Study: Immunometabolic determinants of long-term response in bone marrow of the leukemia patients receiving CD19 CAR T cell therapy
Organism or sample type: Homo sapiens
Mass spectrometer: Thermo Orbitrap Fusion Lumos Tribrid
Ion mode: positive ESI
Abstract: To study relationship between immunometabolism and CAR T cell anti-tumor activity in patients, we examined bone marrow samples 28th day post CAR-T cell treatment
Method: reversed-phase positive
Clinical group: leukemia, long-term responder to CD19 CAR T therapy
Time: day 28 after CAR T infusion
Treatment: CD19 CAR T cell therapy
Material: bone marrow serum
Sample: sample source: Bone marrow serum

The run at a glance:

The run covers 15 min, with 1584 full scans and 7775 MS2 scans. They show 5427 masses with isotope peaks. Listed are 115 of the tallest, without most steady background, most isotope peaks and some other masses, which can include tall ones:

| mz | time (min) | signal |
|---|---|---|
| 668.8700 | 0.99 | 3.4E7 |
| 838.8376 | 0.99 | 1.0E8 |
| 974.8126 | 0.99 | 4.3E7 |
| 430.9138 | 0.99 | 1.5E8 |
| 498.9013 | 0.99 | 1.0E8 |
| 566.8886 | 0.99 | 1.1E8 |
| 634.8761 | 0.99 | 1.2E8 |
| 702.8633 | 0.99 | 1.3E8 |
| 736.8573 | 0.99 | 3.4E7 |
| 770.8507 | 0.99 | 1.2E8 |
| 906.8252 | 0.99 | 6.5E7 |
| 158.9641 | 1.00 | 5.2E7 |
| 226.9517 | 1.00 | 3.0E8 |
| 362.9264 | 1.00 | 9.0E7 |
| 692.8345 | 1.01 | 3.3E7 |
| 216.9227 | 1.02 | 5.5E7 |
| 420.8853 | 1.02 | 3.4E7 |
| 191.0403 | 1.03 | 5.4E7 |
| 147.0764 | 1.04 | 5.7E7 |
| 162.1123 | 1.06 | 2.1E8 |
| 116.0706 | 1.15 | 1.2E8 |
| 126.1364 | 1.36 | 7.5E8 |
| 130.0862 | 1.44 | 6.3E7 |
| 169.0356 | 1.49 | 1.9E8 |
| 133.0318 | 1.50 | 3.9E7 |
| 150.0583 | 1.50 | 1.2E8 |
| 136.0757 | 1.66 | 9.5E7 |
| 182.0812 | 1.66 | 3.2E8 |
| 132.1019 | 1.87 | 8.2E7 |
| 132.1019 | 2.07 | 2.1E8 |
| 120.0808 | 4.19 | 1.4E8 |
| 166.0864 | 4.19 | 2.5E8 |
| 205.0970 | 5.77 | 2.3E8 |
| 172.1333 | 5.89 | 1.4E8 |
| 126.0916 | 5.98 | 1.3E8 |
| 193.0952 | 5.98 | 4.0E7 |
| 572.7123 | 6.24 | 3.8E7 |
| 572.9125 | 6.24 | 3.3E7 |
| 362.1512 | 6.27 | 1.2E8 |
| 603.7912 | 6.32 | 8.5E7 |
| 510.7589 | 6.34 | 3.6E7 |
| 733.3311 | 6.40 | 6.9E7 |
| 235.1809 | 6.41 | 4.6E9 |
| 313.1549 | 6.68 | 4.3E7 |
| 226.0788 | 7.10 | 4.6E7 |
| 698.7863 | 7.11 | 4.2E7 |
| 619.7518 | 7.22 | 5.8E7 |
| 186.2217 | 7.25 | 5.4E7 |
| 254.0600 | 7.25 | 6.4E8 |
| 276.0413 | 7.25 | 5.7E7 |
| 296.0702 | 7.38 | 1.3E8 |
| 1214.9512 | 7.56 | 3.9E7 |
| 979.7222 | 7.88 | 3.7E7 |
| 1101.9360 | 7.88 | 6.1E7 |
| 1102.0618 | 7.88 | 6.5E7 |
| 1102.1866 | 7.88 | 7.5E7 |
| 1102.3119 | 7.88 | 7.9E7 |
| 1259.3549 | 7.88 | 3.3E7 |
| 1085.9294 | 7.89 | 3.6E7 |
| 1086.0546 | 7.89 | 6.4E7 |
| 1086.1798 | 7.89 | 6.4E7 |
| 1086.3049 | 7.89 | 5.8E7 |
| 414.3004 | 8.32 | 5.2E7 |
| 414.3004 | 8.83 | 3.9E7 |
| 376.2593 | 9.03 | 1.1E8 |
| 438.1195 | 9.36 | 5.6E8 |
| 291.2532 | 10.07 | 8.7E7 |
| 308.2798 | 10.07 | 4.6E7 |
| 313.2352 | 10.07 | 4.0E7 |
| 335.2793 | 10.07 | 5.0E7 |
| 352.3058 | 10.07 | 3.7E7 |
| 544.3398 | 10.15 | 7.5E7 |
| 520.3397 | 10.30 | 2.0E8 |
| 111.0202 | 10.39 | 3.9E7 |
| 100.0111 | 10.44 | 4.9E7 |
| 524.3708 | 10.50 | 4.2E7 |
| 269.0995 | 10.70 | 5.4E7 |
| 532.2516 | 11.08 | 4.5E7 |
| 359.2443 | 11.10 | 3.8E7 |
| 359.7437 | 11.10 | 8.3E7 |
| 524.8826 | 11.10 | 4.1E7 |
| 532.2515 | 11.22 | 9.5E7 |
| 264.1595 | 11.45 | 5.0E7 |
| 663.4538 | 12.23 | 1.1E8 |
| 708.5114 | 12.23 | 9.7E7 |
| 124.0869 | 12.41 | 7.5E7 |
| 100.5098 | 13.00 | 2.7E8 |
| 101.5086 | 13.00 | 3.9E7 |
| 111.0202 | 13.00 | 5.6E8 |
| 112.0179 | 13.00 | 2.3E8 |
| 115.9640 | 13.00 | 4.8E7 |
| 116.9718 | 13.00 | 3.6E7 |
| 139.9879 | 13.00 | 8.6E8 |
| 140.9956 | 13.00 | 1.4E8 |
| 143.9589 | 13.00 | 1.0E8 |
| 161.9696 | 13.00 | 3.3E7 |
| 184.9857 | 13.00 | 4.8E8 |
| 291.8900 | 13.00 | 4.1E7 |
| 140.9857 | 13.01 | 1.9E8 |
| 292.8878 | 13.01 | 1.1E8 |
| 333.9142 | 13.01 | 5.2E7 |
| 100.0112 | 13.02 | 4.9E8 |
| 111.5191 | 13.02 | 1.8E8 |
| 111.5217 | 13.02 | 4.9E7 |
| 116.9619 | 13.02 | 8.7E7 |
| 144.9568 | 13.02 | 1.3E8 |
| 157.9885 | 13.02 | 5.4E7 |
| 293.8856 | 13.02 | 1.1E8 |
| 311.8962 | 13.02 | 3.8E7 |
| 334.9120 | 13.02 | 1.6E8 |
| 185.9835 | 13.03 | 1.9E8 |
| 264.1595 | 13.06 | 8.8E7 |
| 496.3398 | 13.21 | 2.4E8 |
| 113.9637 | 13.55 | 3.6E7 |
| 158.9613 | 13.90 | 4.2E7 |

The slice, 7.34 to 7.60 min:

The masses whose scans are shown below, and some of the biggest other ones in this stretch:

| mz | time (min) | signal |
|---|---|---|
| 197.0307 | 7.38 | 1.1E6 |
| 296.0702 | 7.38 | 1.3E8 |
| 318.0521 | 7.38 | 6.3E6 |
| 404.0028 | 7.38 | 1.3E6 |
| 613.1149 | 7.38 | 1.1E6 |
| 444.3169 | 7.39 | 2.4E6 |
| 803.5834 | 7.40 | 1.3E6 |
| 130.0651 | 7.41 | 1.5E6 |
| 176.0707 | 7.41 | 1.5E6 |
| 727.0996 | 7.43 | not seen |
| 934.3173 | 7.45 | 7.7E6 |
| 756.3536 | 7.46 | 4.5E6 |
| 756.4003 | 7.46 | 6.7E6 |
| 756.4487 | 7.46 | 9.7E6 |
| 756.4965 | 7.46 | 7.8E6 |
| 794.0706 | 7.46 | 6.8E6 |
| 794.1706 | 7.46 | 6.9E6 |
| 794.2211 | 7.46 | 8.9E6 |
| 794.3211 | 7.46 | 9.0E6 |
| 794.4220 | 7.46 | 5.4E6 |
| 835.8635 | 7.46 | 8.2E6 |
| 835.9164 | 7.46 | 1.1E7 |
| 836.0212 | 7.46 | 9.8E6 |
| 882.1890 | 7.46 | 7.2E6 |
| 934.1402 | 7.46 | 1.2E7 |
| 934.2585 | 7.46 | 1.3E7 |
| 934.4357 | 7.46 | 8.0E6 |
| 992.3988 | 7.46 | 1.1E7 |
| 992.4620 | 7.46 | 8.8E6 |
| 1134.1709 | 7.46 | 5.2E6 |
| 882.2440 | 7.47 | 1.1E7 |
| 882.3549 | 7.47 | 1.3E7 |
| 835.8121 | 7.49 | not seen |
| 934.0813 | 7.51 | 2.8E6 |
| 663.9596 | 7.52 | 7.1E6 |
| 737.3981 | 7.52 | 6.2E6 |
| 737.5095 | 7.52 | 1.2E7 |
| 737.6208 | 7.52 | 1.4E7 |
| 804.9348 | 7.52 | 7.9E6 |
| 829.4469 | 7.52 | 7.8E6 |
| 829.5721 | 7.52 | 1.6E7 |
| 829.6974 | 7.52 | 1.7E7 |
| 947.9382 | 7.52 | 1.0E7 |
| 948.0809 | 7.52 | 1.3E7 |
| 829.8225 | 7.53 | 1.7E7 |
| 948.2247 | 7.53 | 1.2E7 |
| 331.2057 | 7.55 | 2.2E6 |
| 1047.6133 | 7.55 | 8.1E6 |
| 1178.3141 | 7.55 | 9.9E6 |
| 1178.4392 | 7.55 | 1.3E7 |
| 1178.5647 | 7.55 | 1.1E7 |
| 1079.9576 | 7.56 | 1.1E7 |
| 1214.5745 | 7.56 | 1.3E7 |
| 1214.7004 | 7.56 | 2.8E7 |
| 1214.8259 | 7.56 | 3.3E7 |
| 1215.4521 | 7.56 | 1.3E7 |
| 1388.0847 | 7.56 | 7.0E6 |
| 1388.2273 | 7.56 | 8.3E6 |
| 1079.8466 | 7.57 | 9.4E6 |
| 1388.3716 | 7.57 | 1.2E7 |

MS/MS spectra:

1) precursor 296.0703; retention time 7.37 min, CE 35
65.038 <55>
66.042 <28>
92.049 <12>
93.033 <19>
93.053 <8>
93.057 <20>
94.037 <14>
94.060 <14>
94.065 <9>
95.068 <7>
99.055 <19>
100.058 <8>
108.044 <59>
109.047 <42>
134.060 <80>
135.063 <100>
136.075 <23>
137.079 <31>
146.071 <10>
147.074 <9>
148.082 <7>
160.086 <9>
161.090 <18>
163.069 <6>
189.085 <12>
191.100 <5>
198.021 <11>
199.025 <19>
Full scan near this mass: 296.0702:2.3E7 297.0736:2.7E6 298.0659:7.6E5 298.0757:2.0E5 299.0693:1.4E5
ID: Tentatively Acetyl-sulfamethoxazole, CC(=O)Nc1ccc(S(=O)(=O)Nc2cc(C)on2)cc1 (C12H13N3O4S, [M+H]+). Likely class: Benzene and substituted derivatives.
Candidates for C12H13N3O4S [M+H]+, with the chance of each: Acetyl-sulfamethoxazole, CC(=O)Nc1ccc(S(=O)(=O)Nc2cc(C)on2)cc1: 0.57; not listed: 0.43
Assigned peaks: 65.038 C5H5+; 92.049 C6H6N+; 93.033 C6H5O+; 93.057 C6H7N+•; 94.065 C6H8N+; 99.055 C4H7N2O+; 108.044 C6H6NO+; 134.060 C8H8NO+; 136.075 C8H10NO+; 146.071 C8H8N3+; 160.086 C9H10N3+; 198.021 C8H8NO3S+

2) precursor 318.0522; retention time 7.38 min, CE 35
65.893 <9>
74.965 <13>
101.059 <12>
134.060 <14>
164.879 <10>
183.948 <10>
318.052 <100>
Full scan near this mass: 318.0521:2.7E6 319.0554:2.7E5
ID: Appears at about the same time as scan 1, and together they fit one molecule, C12H13N3O4S, as [M+H]+ there and [M+Na]+ here. That would make the ion C12H13N3NaO4S+.

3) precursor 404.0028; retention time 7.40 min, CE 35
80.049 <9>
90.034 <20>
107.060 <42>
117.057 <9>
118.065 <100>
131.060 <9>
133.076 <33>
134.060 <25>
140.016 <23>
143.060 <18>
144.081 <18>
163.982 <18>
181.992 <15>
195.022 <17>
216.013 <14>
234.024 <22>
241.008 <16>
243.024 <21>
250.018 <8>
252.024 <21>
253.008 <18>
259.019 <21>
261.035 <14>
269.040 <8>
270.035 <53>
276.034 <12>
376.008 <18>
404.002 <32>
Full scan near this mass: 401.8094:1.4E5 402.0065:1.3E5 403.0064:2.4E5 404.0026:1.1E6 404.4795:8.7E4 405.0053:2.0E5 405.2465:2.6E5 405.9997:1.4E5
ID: Mass differences fit CO to 376.008. Ranked ion formulas (unconfirmed): C12H10N3O11S+ 0.53. Top candidate: [M+H]+ of C12H9N3O11S. If C12H10N3O11S+: fragments: 376.008 C11H10N3O10S+, 276.034 C9H10NO9+, 270.035 C9H8N3O7+, 269.040 C10H9N2O7+, 259.019 C8H7N2O8+, 253.008 C9H5N2O7+, 252.024 C9H6N3O6+, 243.024 C8H7N2O7+, 241.008 C8H5N2O7+, 216.013 C7H6NO7+, 195.022 C8H7N2O2S+, 181.992 C3H4NO8+, 163.982 C3H2NO7+, 144.081 C10H10N+, 143.060 C9H7N2+, 140.016 C6H6NOS+, 134.060 C8H8NO+, 131.060 C8H7N2+, 118.065 C8H8N+, 107.060 C6H7N2+, 90.034 C6H4N+, 80.049 C5H6N+.

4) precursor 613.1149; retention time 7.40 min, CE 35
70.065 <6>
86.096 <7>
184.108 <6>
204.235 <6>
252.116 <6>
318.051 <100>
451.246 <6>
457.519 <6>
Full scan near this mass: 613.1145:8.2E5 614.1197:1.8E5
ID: Elutes with scan 1, and together they fit one molecule, C12H13N3O4S, as [M+H]+ there and [2M+Na]+ here. Likely Acetyl-sulfamethoxazole, CC(=O)Nc1ccc(S(=O)(=O)Nc2cc(C)on2)cc1 (C12H13N3O4S, [2M+Na]+). Likely class: Benzene and substituted derivatives. This ion alone may not settle the call.
Assigned peaks: 70.065 C4H8N+; 86.096 C5H12N+; 184.108 C8H14N3O2+; 252.116 C12H18N3OS+

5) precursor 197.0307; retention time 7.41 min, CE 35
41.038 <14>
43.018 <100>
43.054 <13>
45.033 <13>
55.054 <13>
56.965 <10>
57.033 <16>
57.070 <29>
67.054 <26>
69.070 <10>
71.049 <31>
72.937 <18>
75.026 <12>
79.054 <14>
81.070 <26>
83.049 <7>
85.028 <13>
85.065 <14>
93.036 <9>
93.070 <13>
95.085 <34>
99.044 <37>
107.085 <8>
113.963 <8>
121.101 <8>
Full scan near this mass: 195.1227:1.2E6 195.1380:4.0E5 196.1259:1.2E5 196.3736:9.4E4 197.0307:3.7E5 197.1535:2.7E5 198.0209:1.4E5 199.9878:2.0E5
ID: By mass alone: 85.028 C4H5O2+, 57.033 C3H5O+, 45.033 C2H5O+, 43.054 C3H7+, 43.018 C2H3O+, 41.038 C3H5+.

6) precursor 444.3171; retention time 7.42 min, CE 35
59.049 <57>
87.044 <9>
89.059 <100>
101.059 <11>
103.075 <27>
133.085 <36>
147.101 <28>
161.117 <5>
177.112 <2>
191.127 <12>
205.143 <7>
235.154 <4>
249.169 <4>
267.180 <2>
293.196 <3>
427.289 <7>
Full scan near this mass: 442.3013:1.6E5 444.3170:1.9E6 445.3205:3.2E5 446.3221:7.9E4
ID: C20H46NO9+; most likely C20H42O9 as [M+NH4]+. No structure assigned. Likely class: Organooxygen compounds.
Assigned peaks: 59.049 C3H7O+; 87.044 C4H7O2+; 89.059 C4H9O2+; 101.059 C5H9O2+; 103.075 C5H11O2+; 133.085 C6H13O3+; 147.101 C7H15O3+; 161.117 C8H17O3+; 191.127 C9H19O4+; 205.143 C10H21O4+; 427.289 C20H43O9+

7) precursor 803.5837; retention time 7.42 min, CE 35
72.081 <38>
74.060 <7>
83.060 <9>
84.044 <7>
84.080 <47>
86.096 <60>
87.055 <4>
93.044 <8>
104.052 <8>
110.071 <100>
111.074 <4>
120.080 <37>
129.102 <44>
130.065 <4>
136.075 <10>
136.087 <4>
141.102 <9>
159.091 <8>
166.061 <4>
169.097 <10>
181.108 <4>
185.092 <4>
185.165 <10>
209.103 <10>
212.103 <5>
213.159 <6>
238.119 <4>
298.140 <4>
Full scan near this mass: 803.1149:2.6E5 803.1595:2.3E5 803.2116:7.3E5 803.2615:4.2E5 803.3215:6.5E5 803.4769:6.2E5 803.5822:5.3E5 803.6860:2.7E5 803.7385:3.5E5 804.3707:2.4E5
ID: By mass alone: 169.097 C8H13N2O2+, 159.091 C10H11N2+, 141.102 C7H13N2O+, 136.075 C8H10NO+, 129.102 C6H13N2O+, 120.080 C8H10N+, 110.071 C5H8N3+, 93.044 C5H5N2+, 86.096 C5H12N+, 84.080 C5H10N+, 84.044 C4H6NO+, 83.060 C4H7N2+, 74.060 C3H8NO+, 72.081 C4H10N+. Commonly read as 120.080 (phenylalanine immonium), 110.071 (histidine immonium), 86.096 (leucine or isoleucine immonium), though other structures fit. The spectrum may be mixed.

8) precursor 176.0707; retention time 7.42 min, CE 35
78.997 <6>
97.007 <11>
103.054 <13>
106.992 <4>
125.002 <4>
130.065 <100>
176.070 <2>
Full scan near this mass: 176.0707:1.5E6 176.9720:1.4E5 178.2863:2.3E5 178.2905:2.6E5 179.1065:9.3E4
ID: C10H10NO2+; most likely C10H9NO2 as [M+H]+. No structure assigned.
Candidates for C10H9NO2 [M+H]+, with the chance of each: Indole-3-acetic acid, O=C(O)Cc1c[nH]c2ccccc12: 0.27; not listed: 0.73
Assigned peaks: 103.054 C8H7+; 130.065 C9H8N+; 176.070 precursor

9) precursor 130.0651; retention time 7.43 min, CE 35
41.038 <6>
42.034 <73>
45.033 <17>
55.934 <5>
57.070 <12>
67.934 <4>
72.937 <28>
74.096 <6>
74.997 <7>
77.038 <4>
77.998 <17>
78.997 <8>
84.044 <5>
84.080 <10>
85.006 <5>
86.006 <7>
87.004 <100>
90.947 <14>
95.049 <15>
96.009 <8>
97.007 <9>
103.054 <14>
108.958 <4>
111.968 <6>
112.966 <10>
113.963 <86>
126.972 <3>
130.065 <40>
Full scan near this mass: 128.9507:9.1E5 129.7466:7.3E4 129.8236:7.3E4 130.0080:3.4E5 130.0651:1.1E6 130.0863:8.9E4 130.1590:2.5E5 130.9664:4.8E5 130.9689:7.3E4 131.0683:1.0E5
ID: Comes out with scan 8, whose fragments include this mass, so it may be a piece broken off in the ion source. Going by this scan only: Ion formula probably C9H8N+. This scan alone may not settle the call. Much of the strong signal is not assigned to this ion.

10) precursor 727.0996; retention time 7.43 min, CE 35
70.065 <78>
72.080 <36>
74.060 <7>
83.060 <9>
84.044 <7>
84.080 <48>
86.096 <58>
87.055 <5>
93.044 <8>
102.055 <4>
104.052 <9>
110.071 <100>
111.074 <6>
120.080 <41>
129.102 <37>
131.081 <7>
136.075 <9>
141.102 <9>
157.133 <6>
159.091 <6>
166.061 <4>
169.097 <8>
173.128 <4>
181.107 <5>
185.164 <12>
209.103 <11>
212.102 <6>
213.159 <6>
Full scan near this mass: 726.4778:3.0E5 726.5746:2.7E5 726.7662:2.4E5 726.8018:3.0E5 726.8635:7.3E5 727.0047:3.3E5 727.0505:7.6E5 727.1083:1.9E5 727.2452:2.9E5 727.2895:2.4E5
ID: By mass alone: 169.097 C8H13N2O2+, 159.091 C10H11N2+, 157.133 C8H17N2O+, 141.102 C7H13N2O+, 136.075 C8H10NO+, 131.081 C5H11N2O2+, 129.102 C6H13N2O+, 120.080 C8H10N+, 110.071 C5H8N3+, 93.044 C5H5N2+, 86.096 C5H12N+, 84.080 C5H10N+, 84.044 C4H6NO+, 83.060 C4H7N2+, 74.060 C3H8NO+, 72.080 C4H10N+, 70.065 C4H8N+. Commonly read as 120.080 (phenylalanine immonium), 110.071 (histidine immonium), 86.096 (leucine or isoleucine immonium), though other structures fit.

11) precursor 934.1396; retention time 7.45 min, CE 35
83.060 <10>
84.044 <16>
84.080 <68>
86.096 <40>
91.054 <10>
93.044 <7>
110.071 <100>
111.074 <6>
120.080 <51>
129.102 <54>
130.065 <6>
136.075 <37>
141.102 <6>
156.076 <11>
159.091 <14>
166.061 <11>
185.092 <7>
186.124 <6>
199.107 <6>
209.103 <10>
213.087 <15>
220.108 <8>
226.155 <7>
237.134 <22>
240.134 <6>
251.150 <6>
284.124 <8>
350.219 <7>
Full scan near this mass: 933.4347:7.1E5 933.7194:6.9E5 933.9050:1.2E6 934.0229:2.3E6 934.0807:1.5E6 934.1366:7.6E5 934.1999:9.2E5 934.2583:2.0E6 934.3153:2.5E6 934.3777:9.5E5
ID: By mass alone: 159.091 C10H11N2+, 156.076 C6H10N3O2+, 141.102 C7H13N2O+, 136.075 C8H10NO+, 130.065 C9H8N+, 129.102 C6H13N2O+, 120.080 C8H10N+, 110.071 C5H8N3+, 93.044 C5H5N2+, 91.054 C7H7+, 86.096 C5H12N+, 84.080 C5H10N+, 84.044 C4H6NO+, 83.060 C4H7N2+. Commonly read as 136.075 (tyrosine immonium), 120.080 (phenylalanine immonium), 110.071 (histidine immonium), though other structures fit. The spectrum may be mixed.

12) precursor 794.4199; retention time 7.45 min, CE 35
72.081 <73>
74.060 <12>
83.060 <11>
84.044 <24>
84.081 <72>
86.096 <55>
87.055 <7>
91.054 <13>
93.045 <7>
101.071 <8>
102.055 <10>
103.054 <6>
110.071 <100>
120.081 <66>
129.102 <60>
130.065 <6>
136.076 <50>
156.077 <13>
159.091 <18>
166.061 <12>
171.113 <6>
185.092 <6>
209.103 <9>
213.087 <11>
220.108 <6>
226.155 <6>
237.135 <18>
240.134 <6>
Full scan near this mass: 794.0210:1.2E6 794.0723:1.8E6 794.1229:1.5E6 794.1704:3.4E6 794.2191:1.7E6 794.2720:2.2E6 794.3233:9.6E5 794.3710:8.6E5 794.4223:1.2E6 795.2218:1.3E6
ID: By mass alone: 171.113 C8H15N2O2+, 159.091 C10H11N2+, 156.077 C6H10N3O2+, 136.076 C8H10NO+, 130.065 C9H8N+, 129.102 C6H13N2O+, 120.081 C8H10N+, 110.071 C5H8N3+, 103.054 C8H7+, 102.055 C4H8NO2+, 101.071 C4H9N2O+, 93.045 C5H5N2+, 91.054 C7H7+, 87.055 C3H7N2O+, 86.096 C5H12N+, 84.081 C5H10N+, 84.044 C4H6NO+, 83.060 C4H7N2+, 74.060 C3H8NO+, 72.081 C4H10N+. Commonly read as 159.091 (tryptophan immonium), 136.076 (tyrosine immonium), 120.081 (phenylalanine immonium), though other structures fit. The spectrum may be mixed.

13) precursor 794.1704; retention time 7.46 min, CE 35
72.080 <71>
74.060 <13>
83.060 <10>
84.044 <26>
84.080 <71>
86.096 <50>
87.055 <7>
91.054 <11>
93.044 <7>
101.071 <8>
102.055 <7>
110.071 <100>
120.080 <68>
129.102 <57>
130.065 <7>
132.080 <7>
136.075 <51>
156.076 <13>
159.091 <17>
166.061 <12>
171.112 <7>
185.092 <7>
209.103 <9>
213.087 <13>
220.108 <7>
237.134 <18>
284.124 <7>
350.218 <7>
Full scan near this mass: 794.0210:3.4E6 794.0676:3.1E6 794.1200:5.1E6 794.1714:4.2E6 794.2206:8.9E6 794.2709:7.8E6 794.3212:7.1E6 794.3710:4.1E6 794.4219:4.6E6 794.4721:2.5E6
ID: By mass alone: 171.112 C8H15N2O2+, 159.091 C10H11N2+, 156.076 C6H10N3O2+, 136.075 C8H10NO+, 132.080 C9H10N+, 130.065 C9H8N+, 129.102 C6H13N2O+, 120.080 C8H10N+, 110.071 C5H8N3+, 102.055 C4H8NO2+, 101.071 C4H9N2O+, 93.044 C5H5N2+, 91.054 C7H7+, 87.055 C3H7N2O+, 86.096 C5H12N+, 84.080 C5H10N+, 84.044 C4H6NO+, 83.060 C4H7N2+, 74.060 C3H8NO+, 72.080 C4H10N+. Commonly read as 159.091 (tryptophan immonium), 136.075 (tyrosine immonium), 120.080 (phenylalanine immonium), though other structures fit. The spectrum may be mixed.

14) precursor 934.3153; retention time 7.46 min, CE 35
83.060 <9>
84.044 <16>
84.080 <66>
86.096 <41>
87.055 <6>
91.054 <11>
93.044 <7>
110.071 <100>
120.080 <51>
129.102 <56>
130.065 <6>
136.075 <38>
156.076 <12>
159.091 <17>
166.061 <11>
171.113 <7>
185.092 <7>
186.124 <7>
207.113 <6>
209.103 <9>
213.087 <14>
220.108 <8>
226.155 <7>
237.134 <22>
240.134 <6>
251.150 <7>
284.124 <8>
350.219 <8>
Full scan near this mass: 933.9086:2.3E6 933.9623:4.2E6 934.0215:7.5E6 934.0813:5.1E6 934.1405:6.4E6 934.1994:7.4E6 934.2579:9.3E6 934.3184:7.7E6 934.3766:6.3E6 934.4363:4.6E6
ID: By mass alone: 171.113 C8H15N2O2+, 159.091 C10H11N2+, 156.076 C6H10N3O2+, 136.075 C8H10NO+, 130.065 C9H8N+, 129.102 C6H13N2O+, 120.080 C8H10N+, 110.071 C5H8N3+, 93.044 C5H5N2+, 91.054 C7H7+, 87.055 C3H7N2O+, 86.096 C5H12N+, 84.080 C5H10N+, 84.044 C4H6NO+, 83.060 C4H7N2+. Commonly read as 159.091 (tryptophan immonium), 136.075 (tyrosine immonium), 120.080 (phenylalanine immonium), though other structures fit. The spectrum may be mixed.

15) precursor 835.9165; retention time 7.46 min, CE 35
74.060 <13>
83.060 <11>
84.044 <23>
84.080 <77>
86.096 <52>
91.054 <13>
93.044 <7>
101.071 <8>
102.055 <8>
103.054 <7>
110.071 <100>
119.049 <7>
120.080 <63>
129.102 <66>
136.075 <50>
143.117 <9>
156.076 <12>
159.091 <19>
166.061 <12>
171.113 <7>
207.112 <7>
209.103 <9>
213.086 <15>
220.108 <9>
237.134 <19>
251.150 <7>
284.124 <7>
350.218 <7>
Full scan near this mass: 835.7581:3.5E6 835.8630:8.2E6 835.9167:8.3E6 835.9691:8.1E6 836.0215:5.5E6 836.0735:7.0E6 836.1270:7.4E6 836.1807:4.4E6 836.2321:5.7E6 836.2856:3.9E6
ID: By mass alone: 171.113 C8H15N2O2+, 159.091 C10H11N2+, 156.076 C6H10N3O2+, 143.117 C7H15N2O+, 136.075 C8H10NO+, 129.102 C6H13N2O+, 120.080 C8H10N+, 110.071 C5H8N3+, 103.054 C8H7+, 102.055 C4H8NO2+, 101.071 C4H9N2O+, 93.044 C5H5N2+, 91.054 C7H7+, 86.096 C5H12N+, 84.080 C5H10N+, 84.044 C4H6NO+, 83.060 C4H7N2+, 74.060 C3H8NO+. Commonly read as 159.091 (tryptophan immonium), 136.075 (tyrosine immonium), 120.080 (phenylalanine immonium), though other structures fit. The spectrum may be mixed.

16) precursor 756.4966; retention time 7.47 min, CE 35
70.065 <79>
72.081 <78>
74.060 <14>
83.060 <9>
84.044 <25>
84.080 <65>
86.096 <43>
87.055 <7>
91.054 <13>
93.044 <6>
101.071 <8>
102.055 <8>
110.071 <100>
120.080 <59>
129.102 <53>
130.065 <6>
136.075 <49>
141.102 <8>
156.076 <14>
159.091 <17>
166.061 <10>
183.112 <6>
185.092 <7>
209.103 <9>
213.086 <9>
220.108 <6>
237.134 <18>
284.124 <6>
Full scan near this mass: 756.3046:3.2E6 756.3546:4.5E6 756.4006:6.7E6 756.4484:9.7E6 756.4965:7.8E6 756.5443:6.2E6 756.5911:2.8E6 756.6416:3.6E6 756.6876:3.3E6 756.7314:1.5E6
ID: By mass alone: 159.091 C10H11N2+, 156.076 C6H10N3O2+, 141.102 C7H13N2O+, 136.075 C8H10NO+, 130.065 C9H8N+, 129.102 C6H13N2O+, 120.080 C8H10N+, 110.071 C5H8N3+, 102.055 C4H8NO2+, 101.071 C4H9N2O+, 93.044 C5H5N2+, 91.054 C7H7+, 87.055 C3H7N2O+, 86.096 C5H12N+, 84.080 C5H10N+, 84.044 C4H6NO+, 83.060 C4H7N2+, 74.060 C3H8NO+, 72.081 C4H10N+, 70.065 C4H8N+. Commonly read as 159.091 (tryptophan immonium), 136.075 (tyrosine immonium), 120.080 (phenylalanine immonium), though other structures fit. The spectrum may be mixed.

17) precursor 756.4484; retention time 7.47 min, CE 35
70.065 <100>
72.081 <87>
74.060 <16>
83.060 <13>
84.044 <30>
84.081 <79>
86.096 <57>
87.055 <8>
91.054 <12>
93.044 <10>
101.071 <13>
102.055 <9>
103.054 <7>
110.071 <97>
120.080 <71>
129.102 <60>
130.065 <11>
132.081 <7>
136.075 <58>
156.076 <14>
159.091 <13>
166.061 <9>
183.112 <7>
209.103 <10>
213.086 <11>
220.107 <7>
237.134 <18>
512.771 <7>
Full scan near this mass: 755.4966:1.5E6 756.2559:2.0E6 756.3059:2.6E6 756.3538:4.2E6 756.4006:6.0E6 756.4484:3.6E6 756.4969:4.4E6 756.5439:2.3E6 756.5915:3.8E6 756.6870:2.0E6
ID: By mass alone: 159.091 C10H11N2+, 156.076 C6H10N3O2+, 136.075 C8H10NO+, 132.081 C9H10N+, 130.065 C9H8N+, 129.102 C6H13N2O+, 120.080 C8H10N+, 110.071 C5H8N3+, 103.054 C8H7+, 102.055 C4H8NO2+, 101.071 C4H9N2O+, 93.044 C5H5N2+, 91.054 C7H7+, 87.055 C3H7N2O+, 86.096 C5H12N+, 84.081 C5H10N+, 84.044 C4H6NO+, 83.060 C4H7N2+, 74.060 C3H8NO+, 72.081 C4H10N+, 70.065 C4H8N+. Commonly read as 136.075 (tyrosine immonium), 120.080 (phenylalanine immonium), 110.071 (histidine immonium), though other structures fit. The spectrum may be mixed.

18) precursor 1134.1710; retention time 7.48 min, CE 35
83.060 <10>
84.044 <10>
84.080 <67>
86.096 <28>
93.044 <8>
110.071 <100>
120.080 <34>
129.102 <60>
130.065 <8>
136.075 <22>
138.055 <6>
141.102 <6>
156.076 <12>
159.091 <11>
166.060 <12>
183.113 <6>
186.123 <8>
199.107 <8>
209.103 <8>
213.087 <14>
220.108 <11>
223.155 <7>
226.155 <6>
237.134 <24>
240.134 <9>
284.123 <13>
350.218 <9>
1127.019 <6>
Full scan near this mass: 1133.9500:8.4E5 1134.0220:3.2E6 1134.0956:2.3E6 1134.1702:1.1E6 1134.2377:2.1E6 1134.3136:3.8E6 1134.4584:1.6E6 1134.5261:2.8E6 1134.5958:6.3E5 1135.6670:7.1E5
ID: By mass alone: 159.091 C10H11N2+, 156.076 C6H10N3O2+, 141.102 C7H13N2O+, 138.055 C7H8NO2+, 136.075 C8H10NO+, 130.065 C9H8N+, 129.102 C6H13N2O+, 120.080 C8H10N+, 110.071 C5H8N3+, 93.044 C5H5N2+, 86.096 C5H12N+, 84.080 C5H10N+, 84.044 C4H6NO+, 83.060 C4H7N2+. Commonly read as 136.075 (tyrosine immonium), 120.080 (phenylalanine immonium), 110.071 (histidine immonium), though other structures fit. The spectrum may be mixed.

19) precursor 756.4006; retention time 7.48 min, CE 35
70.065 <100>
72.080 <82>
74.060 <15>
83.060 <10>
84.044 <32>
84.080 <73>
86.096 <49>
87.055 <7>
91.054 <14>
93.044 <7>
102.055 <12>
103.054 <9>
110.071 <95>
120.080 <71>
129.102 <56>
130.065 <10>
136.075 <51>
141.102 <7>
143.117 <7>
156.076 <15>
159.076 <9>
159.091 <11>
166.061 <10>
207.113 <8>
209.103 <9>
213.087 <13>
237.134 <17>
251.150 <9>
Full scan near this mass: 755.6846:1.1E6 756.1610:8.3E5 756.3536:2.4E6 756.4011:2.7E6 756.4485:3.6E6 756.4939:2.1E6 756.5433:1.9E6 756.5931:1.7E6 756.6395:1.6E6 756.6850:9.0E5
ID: Ion formula probably C34H62NO17+. The call may need more than this one scan. The spectrum may be mixed.
Assigned peaks: 91.054 C7H7+; 103.054 C8H7+

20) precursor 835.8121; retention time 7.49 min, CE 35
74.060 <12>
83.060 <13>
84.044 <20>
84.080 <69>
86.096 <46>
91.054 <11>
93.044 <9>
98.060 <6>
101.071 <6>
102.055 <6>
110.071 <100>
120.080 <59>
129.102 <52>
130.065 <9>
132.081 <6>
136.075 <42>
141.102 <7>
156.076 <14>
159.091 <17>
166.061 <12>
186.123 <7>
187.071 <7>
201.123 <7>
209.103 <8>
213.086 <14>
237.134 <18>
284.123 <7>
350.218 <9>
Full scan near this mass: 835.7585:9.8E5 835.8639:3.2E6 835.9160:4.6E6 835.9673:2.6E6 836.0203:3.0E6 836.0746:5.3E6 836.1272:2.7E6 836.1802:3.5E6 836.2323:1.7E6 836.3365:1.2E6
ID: By mass alone: 159.091 C10H11N2+, 156.076 C6H10N3O2+, 136.075 C8H10NO+, 132.081 C9H10N+, 130.065 C9H8N+, 129.102 C6H13N2O+, 120.080 C8H10N+, 110.071 C5H8N3+, 102.055 C4H8NO2+, 101.071 C4H9N2O+, 98.060 C5H8NO+, 93.044 C5H5N2+, 91.054 C7H7+, 86.096 C5H12N+, 84.080 C5H10N+, 84.044 C4H6NO+, 83.060 C4H7N2+, 74.060 C3H8NO+. Commonly read as 159.091 (tryptophan immonium), 136.075 (tyrosine immonium), 120.080 (phenylalanine immonium), though other structures fit.

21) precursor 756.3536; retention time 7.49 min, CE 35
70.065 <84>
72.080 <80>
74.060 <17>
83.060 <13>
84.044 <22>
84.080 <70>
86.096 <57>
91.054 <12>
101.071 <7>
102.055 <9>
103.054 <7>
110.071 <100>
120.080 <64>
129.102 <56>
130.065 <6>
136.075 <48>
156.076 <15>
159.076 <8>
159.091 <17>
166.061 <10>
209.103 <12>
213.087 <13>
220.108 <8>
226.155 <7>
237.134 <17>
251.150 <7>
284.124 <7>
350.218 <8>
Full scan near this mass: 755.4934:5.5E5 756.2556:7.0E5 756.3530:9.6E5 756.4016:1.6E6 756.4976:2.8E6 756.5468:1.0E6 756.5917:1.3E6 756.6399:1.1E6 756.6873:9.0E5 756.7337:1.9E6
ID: By mass alone: 159.091 C10H11N2+, 159.076 C6H11N2O3+, 156.076 C6H10N3O2+, 136.075 C8H10NO+, 130.065 C9H8N+, 129.102 C6H13N2O+, 120.080 C8H10N+, 110.071 C5H8N3+, 103.054 C8H7+, 102.055 C4H8NO2+, 101.071 C4H9N2O+, 91.054 C7H7+, 86.096 C5H12N+, 84.080 C5H10N+, 84.044 C4H6NO+, 83.060 C4H7N2+, 74.060 C3H8NO+, 72.080 C4H10N+, 70.065 C4H8N+. Commonly read as 159.091 (tryptophan immonium), 136.075 (tyrosine immonium), 120.080 (phenylalanine immonium), though other structures fit. The spectrum may be mixed.

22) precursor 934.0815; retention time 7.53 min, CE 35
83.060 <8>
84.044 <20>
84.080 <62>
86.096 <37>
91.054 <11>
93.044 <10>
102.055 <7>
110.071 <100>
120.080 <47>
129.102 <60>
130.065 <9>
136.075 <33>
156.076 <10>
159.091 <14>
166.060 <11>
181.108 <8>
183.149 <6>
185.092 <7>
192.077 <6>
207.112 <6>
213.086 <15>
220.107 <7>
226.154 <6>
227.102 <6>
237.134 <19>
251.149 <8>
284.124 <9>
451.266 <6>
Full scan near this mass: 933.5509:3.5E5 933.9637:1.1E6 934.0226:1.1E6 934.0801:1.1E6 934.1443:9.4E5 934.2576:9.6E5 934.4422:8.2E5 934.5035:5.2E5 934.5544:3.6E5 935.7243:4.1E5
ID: By mass alone: 159.091 C10H11N2+, 156.076 C6H10N3O2+, 136.075 C8H10NO+, 130.065 C9H8N+, 129.102 C6H13N2O+, 120.080 C8H10N+, 110.071 C5H8N3+, 102.055 C4H8NO2+, 93.044 C5H5N2+, 91.054 C7H7+, 86.096 C5H12N+, 84.080 C5H10N+, 84.044 C4H6NO+, 83.060 C4H7N2+. Commonly read as 136.075 (tyrosine immonium), 120.080 (phenylalanine immonium), 110.071 (histidine immonium), though other structures fit. The spectrum may be mixed.

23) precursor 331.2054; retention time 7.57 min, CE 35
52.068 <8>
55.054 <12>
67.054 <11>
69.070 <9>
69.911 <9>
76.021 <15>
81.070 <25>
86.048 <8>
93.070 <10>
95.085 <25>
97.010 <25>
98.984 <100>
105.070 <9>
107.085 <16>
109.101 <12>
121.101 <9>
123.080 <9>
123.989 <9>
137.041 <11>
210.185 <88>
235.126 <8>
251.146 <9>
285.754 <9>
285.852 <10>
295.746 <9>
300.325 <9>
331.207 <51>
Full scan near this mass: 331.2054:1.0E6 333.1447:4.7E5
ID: By mass alone: 123.080 C8H11O+, 121.101 C9H13+, 109.101 C8H13+, 107.085 C8H11+, 105.070 C8H9+, 95.085 C7H11+, 93.070 C7H9+, 81.070 C6H9+, 69.070 C5H9+, 67.054 C5H7+, 55.054 C4H7+.

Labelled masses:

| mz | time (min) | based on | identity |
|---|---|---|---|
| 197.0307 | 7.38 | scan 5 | unknown |
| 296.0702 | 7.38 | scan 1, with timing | probably [M+H]+ of the molecule that gives 613.1149 (likely Acetyl-sulfamethoxazole) |
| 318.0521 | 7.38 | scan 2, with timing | probably [M+Na]+ of the molecule that gives 613.1149 (likely Acetyl-sulfamethoxazole) |
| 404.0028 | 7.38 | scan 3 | unknown |
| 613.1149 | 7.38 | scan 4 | likely Acetyl-sulfamethoxazole, C12H13N3O4S [2M+Na]+ |
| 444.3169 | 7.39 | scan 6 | probably C20H42O9 [M+NH4]+ |
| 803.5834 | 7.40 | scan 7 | unknown |
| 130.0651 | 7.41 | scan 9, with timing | C9H8N+, probably an in-source fragment of the molecule that gives 176.0707 (C10H9NO2) |
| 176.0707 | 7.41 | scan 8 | probably C10H9NO2 [M+H]+ |
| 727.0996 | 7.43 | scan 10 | unknown |
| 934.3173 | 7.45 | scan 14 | unknown |
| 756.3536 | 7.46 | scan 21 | unknown |
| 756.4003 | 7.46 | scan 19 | tentatively C34H62NO17+ (the spectrum may be mixed) |
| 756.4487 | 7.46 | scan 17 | unknown |
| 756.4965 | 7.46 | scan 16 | unknown |
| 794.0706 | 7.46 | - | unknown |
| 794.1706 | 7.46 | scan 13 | unknown |
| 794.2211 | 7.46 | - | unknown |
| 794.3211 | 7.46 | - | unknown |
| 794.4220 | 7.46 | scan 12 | unknown |
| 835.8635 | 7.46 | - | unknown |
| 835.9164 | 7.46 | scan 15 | unknown |
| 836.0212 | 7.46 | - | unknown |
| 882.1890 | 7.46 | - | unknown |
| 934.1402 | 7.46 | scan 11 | unknown |
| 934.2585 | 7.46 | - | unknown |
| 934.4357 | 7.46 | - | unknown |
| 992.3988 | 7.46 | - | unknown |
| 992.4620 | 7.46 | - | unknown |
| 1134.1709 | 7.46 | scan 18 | unknown |
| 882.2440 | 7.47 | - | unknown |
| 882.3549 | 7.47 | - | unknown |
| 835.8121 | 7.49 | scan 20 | unknown |
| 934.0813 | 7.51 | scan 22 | unknown |
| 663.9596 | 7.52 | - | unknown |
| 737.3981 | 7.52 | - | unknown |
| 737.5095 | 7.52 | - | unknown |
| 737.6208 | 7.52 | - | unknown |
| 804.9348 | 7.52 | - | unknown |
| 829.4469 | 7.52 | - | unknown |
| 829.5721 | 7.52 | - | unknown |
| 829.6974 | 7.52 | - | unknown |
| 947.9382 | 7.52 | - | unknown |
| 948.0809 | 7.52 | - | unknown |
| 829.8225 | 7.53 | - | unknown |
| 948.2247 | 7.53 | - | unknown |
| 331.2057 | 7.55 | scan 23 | unknown |
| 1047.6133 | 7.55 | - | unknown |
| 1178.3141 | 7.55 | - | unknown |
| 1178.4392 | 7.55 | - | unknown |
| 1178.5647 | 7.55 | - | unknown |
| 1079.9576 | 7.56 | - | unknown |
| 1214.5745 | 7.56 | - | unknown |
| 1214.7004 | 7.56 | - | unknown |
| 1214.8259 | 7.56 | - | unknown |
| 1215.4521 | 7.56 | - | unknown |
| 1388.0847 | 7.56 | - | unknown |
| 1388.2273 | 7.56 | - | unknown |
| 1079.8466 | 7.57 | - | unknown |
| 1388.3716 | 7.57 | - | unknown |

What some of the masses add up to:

- At 7.38 min, 3 masses probably come from one molecule, likely Acetyl-sulfamethoxazole (C12H13N3O4S): 613.1149 [2M+Na]+, 296.0702 [M+H]+ and 318.0521 [M+Na]+.
- At 7.41 min, 2 masses probably come from one molecule, C10H9NO2: 176.0707 [M+H]+ and 130.0651 fragment.